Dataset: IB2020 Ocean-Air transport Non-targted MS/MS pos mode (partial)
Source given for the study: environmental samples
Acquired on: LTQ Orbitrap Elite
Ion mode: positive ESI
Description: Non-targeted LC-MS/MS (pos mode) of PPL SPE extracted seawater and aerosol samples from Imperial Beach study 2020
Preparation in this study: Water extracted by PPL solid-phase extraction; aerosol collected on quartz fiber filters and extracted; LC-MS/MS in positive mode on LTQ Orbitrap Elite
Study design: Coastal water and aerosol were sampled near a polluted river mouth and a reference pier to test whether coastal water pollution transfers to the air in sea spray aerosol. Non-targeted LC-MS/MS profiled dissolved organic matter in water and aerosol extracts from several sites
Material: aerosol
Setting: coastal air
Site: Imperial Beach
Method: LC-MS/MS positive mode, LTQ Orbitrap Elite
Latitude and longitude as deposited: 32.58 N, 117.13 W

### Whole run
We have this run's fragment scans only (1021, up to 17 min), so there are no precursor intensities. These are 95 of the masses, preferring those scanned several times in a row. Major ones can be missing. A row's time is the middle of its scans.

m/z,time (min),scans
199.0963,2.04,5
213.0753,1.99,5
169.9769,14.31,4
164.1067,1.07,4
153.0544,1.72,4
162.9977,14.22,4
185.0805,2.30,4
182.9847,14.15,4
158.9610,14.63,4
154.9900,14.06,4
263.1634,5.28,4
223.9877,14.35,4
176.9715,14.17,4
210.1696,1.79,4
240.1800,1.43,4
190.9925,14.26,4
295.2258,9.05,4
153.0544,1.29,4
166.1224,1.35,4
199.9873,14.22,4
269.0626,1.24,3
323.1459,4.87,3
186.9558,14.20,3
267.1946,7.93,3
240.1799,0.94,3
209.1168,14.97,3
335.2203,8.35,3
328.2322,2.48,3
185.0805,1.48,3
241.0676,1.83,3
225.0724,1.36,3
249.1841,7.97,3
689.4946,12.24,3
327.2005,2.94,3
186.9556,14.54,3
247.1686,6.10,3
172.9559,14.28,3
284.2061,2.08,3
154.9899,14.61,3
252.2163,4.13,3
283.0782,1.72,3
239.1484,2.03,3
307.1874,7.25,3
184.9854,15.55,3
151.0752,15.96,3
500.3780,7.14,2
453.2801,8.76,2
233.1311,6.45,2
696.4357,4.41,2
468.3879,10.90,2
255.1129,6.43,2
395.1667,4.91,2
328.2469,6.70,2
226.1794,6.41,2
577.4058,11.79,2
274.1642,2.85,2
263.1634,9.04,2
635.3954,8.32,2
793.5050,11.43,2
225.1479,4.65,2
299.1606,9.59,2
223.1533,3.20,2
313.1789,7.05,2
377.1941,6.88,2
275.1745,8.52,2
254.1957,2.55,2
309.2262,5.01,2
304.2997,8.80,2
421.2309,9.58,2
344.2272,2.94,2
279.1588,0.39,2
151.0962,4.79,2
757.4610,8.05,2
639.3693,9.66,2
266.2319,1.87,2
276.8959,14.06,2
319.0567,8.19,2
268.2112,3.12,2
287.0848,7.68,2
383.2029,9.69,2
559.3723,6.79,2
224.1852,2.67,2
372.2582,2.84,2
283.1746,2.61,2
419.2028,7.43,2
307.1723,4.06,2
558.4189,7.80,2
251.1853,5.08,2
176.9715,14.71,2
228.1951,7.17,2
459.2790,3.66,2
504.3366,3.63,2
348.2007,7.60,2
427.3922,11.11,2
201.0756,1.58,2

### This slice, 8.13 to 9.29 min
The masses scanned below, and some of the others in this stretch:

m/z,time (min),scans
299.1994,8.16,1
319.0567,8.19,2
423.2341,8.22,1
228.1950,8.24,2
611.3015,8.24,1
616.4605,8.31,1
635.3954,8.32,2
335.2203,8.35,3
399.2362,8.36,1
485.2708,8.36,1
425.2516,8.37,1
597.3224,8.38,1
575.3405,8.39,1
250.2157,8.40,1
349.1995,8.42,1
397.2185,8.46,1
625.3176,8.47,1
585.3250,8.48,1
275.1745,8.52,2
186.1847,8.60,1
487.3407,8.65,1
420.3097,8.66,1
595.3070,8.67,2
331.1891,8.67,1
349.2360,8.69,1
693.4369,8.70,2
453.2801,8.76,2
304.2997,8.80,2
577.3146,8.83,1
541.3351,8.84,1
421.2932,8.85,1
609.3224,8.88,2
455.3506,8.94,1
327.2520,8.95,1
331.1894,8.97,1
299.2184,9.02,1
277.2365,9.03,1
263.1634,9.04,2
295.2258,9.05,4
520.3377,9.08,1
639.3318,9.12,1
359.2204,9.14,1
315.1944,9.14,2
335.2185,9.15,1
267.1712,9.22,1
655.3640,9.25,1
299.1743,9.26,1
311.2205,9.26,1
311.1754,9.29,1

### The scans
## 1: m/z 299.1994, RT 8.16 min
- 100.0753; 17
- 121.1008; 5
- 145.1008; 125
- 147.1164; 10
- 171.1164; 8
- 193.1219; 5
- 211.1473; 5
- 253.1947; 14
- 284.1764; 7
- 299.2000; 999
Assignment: Composition C20H27O2+; not identified further.
Peak assignments: 299.2000 = C20H27O2+ (precursor); 253.1947 = C19H25+ (loss of CH2O2); 211.1473 = C16H19+ (loss of C4H8O2); 193.1219 = C12H17O2+; 171.1164 = C13H15+; 147.1164 = C11H15+; 145.1008 = C11H13+; 121.1008 = C9H13+

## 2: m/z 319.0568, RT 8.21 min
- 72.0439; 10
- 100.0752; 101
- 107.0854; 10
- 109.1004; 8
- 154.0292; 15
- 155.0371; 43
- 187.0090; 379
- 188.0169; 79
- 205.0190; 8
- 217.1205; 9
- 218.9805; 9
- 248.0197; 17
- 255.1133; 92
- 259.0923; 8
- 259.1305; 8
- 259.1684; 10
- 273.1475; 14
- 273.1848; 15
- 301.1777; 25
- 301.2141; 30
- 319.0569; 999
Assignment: Likely formula C10H20N2O2S3 ([M+Na]+, ion C10H20N2NaO2S3+).
Peak assignments: 319.0569 = C10H20N2NaO2S3+ (precursor); 255.1133 = C10H20N2NaO2S+ (loss of S2); 248.0197 = C7H15NNaOS3+ (loss of C3H5NO); 188.0169 = C5H11NNaOS2+; 154.0292 = C5H9NNaOS+; 100.0752 = C5H10NO+
Possible structures for C10H20N2O2S3 [M+Na]+ (probability): CCN(CC)C(=O)SSSC(=O)N(CC)CC (in silico) 20%; something else 80%

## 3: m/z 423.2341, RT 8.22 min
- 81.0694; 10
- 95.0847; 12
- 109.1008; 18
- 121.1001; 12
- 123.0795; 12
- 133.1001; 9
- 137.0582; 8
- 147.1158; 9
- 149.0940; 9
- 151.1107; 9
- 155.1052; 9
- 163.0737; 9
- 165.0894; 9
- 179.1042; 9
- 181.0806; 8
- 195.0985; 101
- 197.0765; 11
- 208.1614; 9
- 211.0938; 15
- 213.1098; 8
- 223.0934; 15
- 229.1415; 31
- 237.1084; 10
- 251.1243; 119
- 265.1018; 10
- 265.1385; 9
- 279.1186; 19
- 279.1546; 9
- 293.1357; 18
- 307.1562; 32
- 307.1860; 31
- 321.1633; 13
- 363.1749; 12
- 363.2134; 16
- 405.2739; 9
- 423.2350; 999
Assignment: Likely formula C21H36O7 ([M+Na]+, ion C21H36NaO7+).
Peak assignments: 423.2350 = C21H36NaO7+ (precursor); 363.2134 = C19H32NaO5+ (loss of C2H4O2); 307.1860 = C16H28NaO4+; 293.1357 = C14H22NaO5+; 279.1546 = C14H24NaO4+; 279.1186 = C13H20NaO5+; 251.1243 = C12H20NaO4+; 237.1084 = C11H18NaO4+; 223.0934 = C10H16NaO4+; 213.1098 = C9H18NaO4+; 211.0938 = C9H16NaO4+; 195.0985 = C9H16NaO3+; 179.1042 = C9H16NaO2+; 165.0894 = C10H13O2+; 155.1052 = C9H15O2+; 151.1107 = C10H15O+; 149.0940 = C8H14NaO+; 147.1158 = C11H15+; 137.0582 = C8H9O2+; 133.1001 = C10H13+; 123.0795 = C8H11O+; 121.1001 = C9H13+; 109.1008 = C8H13+; 95.0847 = C7H11+; 81.0694 = C6H9+

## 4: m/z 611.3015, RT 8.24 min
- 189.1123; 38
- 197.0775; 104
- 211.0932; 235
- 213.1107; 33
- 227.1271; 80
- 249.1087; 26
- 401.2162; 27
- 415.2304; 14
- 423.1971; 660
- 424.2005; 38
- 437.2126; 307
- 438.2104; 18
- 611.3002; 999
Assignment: Best ion formula, uncertain: C29H48NaO12+.
Peak assignments: 611.3002 = C29H48NaO12+ (precursor); 437.2126 = C21H34NaO8+; 423.1971 = C20H32NaO8+; 401.2162 = C20H33O8+; 227.1271 = C12H19O4+; 213.1107 = C11H17O4+; 211.0932 = C9H16NaO4+; 197.0775 = C8H14NaO4+; 189.1123 = C9H17O4+

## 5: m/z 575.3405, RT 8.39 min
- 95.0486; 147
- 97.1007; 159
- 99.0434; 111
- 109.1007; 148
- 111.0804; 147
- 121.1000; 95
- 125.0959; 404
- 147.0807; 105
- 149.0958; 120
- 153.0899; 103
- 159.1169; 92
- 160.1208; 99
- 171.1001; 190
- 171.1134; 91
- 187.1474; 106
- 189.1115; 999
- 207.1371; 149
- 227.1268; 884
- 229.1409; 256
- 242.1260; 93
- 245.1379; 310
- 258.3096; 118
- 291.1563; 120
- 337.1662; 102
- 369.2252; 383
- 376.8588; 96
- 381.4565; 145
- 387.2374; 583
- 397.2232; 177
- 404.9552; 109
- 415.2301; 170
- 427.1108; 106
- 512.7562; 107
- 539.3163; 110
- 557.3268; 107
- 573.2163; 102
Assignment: Likely formula C29H50O11 ([M+H]+, ion C29H51O11+).
Peak assignments: 415.2301 = C21H35O8+; 387.2374 = C20H35O7+; 369.2252 = C20H33O6+; 245.1379 = C12H21O5+; 227.1268 = C12H19O4+; 207.1371 = C13H19O2+; 189.1115 = C9H17O4+; 187.1474 = C14H19+; 171.1001 = C9H15O3+; 159.1169 = C12H15+; 153.0899 = C9H13O2+; 149.0958 = C10H13O+; 147.0807 = C10H11O+; 125.0959 = C8H13O+; 121.1000 = C9H13+; 111.0804 = C7H11O+; 109.1007 = C8H13+; 99.0434 = C5H7O2+; 97.1007 = C7H13+; 95.0486 = C6H7O+

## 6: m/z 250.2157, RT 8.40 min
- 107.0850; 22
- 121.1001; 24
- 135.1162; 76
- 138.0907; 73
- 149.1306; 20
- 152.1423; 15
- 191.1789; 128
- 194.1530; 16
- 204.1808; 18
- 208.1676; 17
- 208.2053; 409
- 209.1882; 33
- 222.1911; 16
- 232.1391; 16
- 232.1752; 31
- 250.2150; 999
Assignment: Composition C16H28NO+; not identified further.
Peak assignments: 250.2150 = C16H28NO+ (precursor); 209.1882 = C14H25O+ (loss of C2H3N); 208.2053 = C14H26N+ (loss of C2H2O); 191.1789 = C14H23+ (loss of C2H5NO); 138.0907 = C8H12NO+; 135.1162 = C10H15+; 121.1001 = C9H13+; 107.0850 = C8H11+

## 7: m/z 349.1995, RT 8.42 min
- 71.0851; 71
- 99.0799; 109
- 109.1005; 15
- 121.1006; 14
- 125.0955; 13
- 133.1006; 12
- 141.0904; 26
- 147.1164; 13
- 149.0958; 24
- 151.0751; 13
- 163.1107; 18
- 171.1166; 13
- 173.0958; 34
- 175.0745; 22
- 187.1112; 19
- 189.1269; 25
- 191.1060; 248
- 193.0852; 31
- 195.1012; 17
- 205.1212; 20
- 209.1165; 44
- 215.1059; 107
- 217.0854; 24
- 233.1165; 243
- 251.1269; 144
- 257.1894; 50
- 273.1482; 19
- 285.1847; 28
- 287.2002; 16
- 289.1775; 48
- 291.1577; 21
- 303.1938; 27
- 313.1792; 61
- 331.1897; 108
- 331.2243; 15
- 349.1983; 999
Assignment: Composition C20H29O5+; not identified further.
Peak assignments: 349.1983 = C20H29O5+ (precursor); 331.1897 = C20H27O4+ (loss of H2O); 313.1792 = C20H25O3+ (loss of 2 H2O); 303.1938 = C19H27O3+ (loss of CH2O2); 291.1577 = C17H23O4+ (loss of C3H6O); 287.2002 = C19H27O2+ (loss of CH2O3); 285.1847 = C19H25O2+ (loss of CH2O2 + H2O); 273.1482 = C17H21O3+ (loss of C3H8O2); 257.1894 = C18H25O+ (loss of C2H4O4); 251.1269 = C14H19O4+ (loss of C6H10O); 233.1165 = C14H17O3+; 217.0854 = C13H13O3+; 215.1059 = C14H15O2+; 209.1165 = C12H17O3+; 205.1212 = C13H17O2+; 195.1012 = C11H15O3+; 193.0852 = C11H13O3+; 191.1060 = C12H15O2+; 189.1269 = C13H17O+; 187.1112 = C13H15O+; 175.0745 = C11H11O2+; 173.0958 = C12H13O+; 171.1166 = C13H15+; 163.1107 = C11H15O+; 151.0751 = C9H11O2+; 149.0958 = C10H13O+; 147.1164 = C11H15+; 141.0904 = C8H13O2+; 133.1006 = C10H13+; 125.0955 = C8H13O+; 121.1006 = C9H13+; 109.1005 = C8H13+; 99.0799 = C6H11O+; 71.0851 = C5H11+

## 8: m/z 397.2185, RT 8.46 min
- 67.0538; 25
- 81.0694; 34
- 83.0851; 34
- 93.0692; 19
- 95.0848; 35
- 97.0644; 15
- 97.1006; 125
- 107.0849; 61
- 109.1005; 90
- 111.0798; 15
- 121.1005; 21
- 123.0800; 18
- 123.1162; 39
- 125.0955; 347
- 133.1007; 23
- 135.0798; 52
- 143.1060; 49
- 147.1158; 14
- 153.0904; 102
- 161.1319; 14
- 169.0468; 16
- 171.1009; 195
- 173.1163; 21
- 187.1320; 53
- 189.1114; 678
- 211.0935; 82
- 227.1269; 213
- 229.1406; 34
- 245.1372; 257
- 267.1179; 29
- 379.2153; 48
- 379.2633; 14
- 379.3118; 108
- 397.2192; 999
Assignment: Fragments with one fitting formula: 171.1009 C9H15O3+, 153.0904 C9H13O2+, 143.1060 C8H15O2+, 135.0798 C9H11O+, 125.0955 C8H13O+, 123.1162 C9H15+, 109.1005 C8H13+, 107.0849 C8H11+, 97.1006 C7H13+, 95.0848 C7H11+, 83.0851 C6H11+. Candidate ion formulas, none certain: C19H34NaO7+ 0.14.

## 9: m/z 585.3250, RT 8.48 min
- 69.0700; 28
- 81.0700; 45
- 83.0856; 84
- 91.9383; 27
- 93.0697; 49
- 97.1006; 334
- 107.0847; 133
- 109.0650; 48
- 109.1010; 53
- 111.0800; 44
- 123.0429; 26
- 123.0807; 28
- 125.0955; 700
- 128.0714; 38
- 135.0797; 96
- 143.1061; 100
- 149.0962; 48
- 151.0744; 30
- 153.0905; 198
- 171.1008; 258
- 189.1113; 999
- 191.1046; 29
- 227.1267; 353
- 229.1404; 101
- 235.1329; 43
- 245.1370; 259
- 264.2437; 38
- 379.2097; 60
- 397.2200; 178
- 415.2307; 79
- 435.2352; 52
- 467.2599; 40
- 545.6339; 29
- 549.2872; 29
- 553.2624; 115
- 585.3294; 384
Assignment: Best ion formula, uncertain: C30H49O11+.
Peak assignments: 585.3294 = C30H49O11+ (precursor); 435.2352 = C24H35O7+; 415.2307 = C21H35O8+; 397.2200 = C21H33O7+; 379.2097 = C21H31O6+; 245.1370 = C12H21O5+; 235.1329 = C14H19O3+; 227.1267 = C12H19O4+; 189.1113 = C9H17O4+; 171.1008 = C9H15O3+; 153.0905 = C9H13O2+; 149.0962 = C10H13O+; 143.1061 = C8H15O2+; 135.0797 = C9H11O+; 125.0955 = C8H13O+; 111.0800 = C7H11O+; 109.1010 = C8H13+; 109.0650 = C7H9O+; 107.0847 = C8H11+; 97.1006 = C7H13+; 93.0697 = C7H9+; 83.0856 = C6H11+; 81.0700 = C6H9+

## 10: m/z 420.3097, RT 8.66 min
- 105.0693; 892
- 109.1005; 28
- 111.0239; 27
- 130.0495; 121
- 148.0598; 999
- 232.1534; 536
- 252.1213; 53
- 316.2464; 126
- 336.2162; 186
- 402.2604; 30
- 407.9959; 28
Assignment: Likely formula C25H41NO4 ([M+H]+, ion C25H42NO4+). Likely class: Carboxylic acids and derivatives.
Peak assignments: 336.2162 = C19H30NO4+ (loss of C6H12); 316.2464 = C17H34NO4+; 252.1213 = C13H18NO4+; 232.1534 = C11H22NO4+; 148.0598 = C5H10NO4+; 130.0495 = C5H8NO3+; 105.0693 = C8H9+

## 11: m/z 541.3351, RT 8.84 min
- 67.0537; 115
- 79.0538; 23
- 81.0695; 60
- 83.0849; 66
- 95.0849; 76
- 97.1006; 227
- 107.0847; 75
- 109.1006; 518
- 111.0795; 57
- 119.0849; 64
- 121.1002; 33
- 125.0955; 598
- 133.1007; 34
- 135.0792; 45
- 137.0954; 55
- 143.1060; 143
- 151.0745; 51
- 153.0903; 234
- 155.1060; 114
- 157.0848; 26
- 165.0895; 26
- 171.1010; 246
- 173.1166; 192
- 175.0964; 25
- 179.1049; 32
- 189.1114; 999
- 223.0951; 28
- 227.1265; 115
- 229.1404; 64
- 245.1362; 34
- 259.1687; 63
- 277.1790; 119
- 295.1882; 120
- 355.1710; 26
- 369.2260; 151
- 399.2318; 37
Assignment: Candidate ion formulas, none certain: C29H49O9+ 0.86. Under C29H49O9+: peaks explained: 369.2260 C20H33O6+, 277.1790 C17H25O3+, 259.1687 C17H23O2+, 227.1265 C12H19O4+, 189.1114 C9H17O4+, 173.1166 C9H17O3+, 171.1010 C9H15O3+, 155.1060 C9H15O2+, 153.0903 C9H13O2+, 151.0745 C9H11O2+, 143.1060 C8H15O2+, 137.0954 C9H13O+, 135.0792 C9H11O+, 125.0955 C8H13O+, 119.0849 C9H11+, 111.0795 C7H11O+, 109.1006 C8H13+, 107.0847 C8H11+, 97.1006 C7H13+, 95.0849 C7H11+, 83.0849 C6H11+, 81.0695 C6H9+, 67.0537 C5H7+.

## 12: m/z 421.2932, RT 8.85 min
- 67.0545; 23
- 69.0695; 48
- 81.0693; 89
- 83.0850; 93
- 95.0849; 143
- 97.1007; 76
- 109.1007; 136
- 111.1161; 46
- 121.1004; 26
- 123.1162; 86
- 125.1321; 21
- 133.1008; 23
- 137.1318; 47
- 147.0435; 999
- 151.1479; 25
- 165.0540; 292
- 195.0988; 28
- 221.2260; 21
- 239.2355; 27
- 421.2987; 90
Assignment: Composition C25H41O5+; not identified further.
Peak assignments: 165.0540 = C9H9O3+; 147.0435 = C9H7O2+; 137.1318 = C10H17+; 123.1162 = C9H15+; 111.1161 = C8H15+; 109.1007 = C8H13+; 97.1007 = C7H13+; 95.0849 = C7H11+; 83.0850 = C6H11+; 81.0693 = C6H9+; 69.0695 = C5H9+

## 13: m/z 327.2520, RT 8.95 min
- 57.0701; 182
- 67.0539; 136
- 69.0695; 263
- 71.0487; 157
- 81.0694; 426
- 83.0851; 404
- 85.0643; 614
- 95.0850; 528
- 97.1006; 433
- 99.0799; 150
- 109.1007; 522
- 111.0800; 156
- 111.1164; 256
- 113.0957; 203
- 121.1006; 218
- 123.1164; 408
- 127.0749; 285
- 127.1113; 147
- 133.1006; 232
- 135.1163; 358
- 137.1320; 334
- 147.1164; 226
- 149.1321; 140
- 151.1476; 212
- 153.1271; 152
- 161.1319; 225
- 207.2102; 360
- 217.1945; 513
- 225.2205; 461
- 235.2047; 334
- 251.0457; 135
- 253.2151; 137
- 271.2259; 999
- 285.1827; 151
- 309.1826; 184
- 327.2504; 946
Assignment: Composition C19H35O4+; not identified further.
Peak assignments: 327.2504 = C19H35O4+ (precursor); 271.2259 = C16H31O3+ (loss of C3H4O); 253.2151 = C16H29O2+ (loss of C3H6O2); 235.2047 = C16H27O+ (loss of C3H8O3); 225.2205 = C15H29O+; 217.1945 = C16H25+; 207.2102 = C15H27+; 161.1319 = C12H17+; 153.1271 = C10H17O+; 151.1476 = C11H19+; 149.1321 = C11H17+; 147.1164 = C11H15+; 137.1320 = C10H17+; 135.1163 = C10H15+; 133.1006 = C10H13+; 127.1113 = C8H15O+; 127.0749 = C7H11O2+; 123.1164 = C9H15+; 121.1006 = C9H13+; 113.0957 = C7H13O+; 111.1164 = C8H15+; 111.0800 = C7H11O+; 109.1007 = C8H13+; 99.0799 = C6H11O+; 97.1006 = C7H13+; 95.0850 = C7H11+; 85.0643 = C5H9O+; 83.0851 = C6H11+; 81.0694 = C6H9+; 71.0487 = C4H7O+; 69.0695 = C5H9+; 67.0539 = C5H7+; 57.0701 = C4H9+

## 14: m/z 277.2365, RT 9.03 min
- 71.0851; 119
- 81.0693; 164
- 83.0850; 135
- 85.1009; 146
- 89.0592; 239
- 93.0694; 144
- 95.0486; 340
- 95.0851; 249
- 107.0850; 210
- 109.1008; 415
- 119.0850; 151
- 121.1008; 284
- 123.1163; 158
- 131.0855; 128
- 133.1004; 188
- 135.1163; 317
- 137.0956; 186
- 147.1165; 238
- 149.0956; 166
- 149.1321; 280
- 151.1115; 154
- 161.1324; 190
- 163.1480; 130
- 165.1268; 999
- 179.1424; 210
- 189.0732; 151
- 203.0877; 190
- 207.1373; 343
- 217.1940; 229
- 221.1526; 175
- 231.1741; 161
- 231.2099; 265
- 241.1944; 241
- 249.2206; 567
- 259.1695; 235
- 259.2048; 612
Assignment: Best ion formula, uncertain: C15H33O4+. The call may need more than this one scan.
Peak assignments: 179.1424 = C12H19O+; 163.1480 = C12H19+; 161.1324 = C12H17+; 151.1115 = C10H15O+; 149.1321 = C11H17+; 147.1165 = C11H15+; 137.0956 = C9H13O+; 135.1163 = C10H15+; 133.1004 = C10H13+; 123.1163 = C9H15+; 121.1008 = C9H13+; 119.0850 = C9H11+; 109.1008 = C8H13+; 107.0850 = C8H11+; 95.0851 = C7H11+; 95.0486 = C6H7O+; 93.0694 = C7H9+; 85.1009 = C6H13+; 83.0850 = C6H11+; 81.0693 = C6H9+; 71.0851 = C5H11+

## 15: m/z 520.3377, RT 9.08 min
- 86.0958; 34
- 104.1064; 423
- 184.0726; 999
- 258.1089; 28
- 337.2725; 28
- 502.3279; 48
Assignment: LPC 18:2, C26H50NO7P, [M+H]+; lysophosphatidylcholine by its class-specific fragments.
Peak assignments: 502.3279 = C26H49NO6P+ (loss of H2O); 184.0726 = C5H15NO4P+; 104.1064 = C5H14NO+

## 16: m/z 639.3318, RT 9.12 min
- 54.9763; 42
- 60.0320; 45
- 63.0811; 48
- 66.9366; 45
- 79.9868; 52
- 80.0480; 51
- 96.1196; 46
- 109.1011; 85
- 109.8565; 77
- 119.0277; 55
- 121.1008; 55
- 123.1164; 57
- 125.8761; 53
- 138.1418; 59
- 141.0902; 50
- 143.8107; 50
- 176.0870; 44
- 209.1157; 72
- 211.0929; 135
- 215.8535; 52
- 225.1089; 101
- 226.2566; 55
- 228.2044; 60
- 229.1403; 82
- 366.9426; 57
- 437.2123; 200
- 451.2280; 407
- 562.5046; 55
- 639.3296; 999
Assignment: Likely formula C31H52O12 ([M+Na]+, ion C31H52NaO12+). Likely class: Glycerolipids. A better scan would help confirm this.
Peak assignments: 639.3296 = C31H52NaO12+ (precursor); 451.2280 = C22H36NaO8+; 437.2123 = C21H34NaO8+; 229.1403 = C10H22NaO4+; 225.1089 = C10H18NaO4+; 211.0929 = C9H16NaO4+; 209.1157 = C12H17O3+; 141.0902 = C8H13O2+; 123.1164 = C9H15+; 121.1008 = C9H13+; 109.1011 = C8H13+

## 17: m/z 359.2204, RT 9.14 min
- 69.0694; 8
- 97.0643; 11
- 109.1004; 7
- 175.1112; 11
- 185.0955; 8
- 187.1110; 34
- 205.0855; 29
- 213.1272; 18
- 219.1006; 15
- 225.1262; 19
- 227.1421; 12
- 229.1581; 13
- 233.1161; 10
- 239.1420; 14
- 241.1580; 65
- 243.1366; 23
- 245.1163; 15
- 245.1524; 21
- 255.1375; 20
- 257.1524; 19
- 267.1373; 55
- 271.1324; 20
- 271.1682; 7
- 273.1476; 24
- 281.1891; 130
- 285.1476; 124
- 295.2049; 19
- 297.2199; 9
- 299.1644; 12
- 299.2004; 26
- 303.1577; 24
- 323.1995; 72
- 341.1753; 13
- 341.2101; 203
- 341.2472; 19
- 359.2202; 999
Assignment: Composition C22H31O4+; not identified further.
Peak assignments: 359.2202 = C22H31O4+ (precursor); 341.2101 = C22H29O3+ (loss of H2O); 323.1995 = C22H27O2+ (loss of 2 H2O); 303.1577 = C18H23O4+ (loss of C4H8); 297.2199 = C21H29O+ (loss of CH2O3); 295.2049 = C21H27O+ (loss of CH2O2 + H2O); 285.1476 = C18H21O3+ (loss of C4H10O); 281.1891 = C20H25O+ (loss of C2H6O3); 273.1476 = C17H21O3+ (loss of C5H10O); 271.1324 = C17H19O3+ (loss of C5H12O); 257.1524 = C17H21O2+; 255.1375 = C17H19O2+; 245.1524 = C16H21O2+; 245.1163 = C15H17O3+; 243.1366 = C16H19O2+; 241.1580 = C17H21O+; 239.1420 = C17H19O+; 233.1161 = C14H17O3+; 229.1581 = C16H21O+; 227.1421 = C16H19O+; 225.1262 = C16H17O+; 219.1006 = C13H15O3+; 213.1272 = C15H17O+; 205.0855 = C12H13O3+; 187.1110 = C13H15O+; 185.0955 = C13H13O+; 175.1112 = C12H15O+; 97.0643 = C6H9O+; 69.0694 = C5H9+

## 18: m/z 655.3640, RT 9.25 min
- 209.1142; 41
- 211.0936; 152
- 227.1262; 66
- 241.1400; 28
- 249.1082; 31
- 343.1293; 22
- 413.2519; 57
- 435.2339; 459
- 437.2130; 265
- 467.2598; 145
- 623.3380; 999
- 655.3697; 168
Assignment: Likely formula C32H56O12 ([M+Na]+, ion C32H56NaO12+).
Peak assignments: 655.3697 = C32H56NaO12+ (precursor); 623.3380 = C31H52NaO11+ (loss of CH4O); 467.2598 = C23H40NaO8+; 437.2130 = C21H34NaO8+; 435.2339 = C22H36NaO7+; 413.2519 = C22H37O7+; 227.1262 = C12H19O4+; 211.0936 = C9H16NaO4+; 209.1142 = C10H18NaO3+

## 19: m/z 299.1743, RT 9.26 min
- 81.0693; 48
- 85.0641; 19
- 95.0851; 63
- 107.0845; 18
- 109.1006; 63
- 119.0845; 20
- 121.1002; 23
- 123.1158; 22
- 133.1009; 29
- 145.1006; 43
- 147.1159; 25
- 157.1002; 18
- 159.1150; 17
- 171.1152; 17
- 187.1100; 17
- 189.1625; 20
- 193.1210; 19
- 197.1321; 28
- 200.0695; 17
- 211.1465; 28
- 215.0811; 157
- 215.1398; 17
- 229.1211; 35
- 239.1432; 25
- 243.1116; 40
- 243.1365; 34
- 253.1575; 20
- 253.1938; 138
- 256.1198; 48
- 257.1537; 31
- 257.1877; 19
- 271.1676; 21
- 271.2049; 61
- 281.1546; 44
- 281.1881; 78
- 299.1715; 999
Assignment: Mass differences fit C4H8 to 243.1116. Fragments with one fitting formula: 157.1002 C12H13+, 147.1159 C11H15+, 145.1006 C11H13+, 133.1009 C10H13+, 121.1002 C9H13+, 109.1006 C8H13+, 95.0851 C7H11+, 85.0641 C5H9O+, 81.0693 C6H9+.

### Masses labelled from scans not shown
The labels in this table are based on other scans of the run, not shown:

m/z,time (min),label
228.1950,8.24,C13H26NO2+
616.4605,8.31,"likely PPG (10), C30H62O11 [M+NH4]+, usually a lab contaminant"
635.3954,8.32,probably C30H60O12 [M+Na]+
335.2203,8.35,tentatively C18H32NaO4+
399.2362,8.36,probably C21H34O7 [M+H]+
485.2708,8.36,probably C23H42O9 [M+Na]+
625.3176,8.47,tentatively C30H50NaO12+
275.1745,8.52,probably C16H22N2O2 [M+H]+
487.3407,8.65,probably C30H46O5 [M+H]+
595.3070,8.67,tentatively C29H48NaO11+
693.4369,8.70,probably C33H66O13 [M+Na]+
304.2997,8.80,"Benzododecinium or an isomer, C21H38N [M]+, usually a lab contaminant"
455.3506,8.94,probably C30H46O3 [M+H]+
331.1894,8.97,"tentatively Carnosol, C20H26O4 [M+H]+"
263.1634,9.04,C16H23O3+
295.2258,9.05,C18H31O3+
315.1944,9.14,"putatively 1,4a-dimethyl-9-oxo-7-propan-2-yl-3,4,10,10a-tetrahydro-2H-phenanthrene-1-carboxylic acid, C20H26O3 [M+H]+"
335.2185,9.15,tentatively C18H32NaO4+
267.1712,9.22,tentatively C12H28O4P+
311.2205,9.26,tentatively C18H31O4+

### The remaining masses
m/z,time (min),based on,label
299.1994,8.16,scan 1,C20H27O2+
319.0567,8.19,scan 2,probably C10H20N2O2S3 [M+Na]+
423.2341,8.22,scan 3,probably C21H36O7 [M+Na]+
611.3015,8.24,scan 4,tentatively C29H48NaO12+
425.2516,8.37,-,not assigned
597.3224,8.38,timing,probably [M+Na]+ of the molecule that gives 575.3405 (C29H50O11)
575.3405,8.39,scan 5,probably C29H50O11 [M+H]+
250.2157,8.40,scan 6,C16H28NO+
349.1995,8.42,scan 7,C20H29O5+
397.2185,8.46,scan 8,not assigned
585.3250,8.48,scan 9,tentatively C30H49O11+
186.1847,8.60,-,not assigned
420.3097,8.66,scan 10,probably C25H41NO4 [M+H]+
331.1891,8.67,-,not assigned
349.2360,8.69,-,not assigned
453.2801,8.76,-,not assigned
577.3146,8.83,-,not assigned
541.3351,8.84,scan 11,not assigned
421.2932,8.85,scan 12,C25H41O5+
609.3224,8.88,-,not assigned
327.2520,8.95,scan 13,C19H35O4+
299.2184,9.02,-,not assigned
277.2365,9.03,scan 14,tentatively C15H33O4+
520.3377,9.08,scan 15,"LPC 18:2, C26H50NO7P [M+H]+"
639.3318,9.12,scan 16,probably C31H52O12 [M+Na]+
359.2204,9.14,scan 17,C22H31O4+
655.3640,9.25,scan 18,probably C32H56O12 [M+Na]+
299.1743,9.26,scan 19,not assigned
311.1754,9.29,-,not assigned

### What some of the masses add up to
- At 8.39 min, 2 masses probably come from one molecule, C29H50O11: 575.3405 [M+H]+ and 597.3224 [M+Na]+.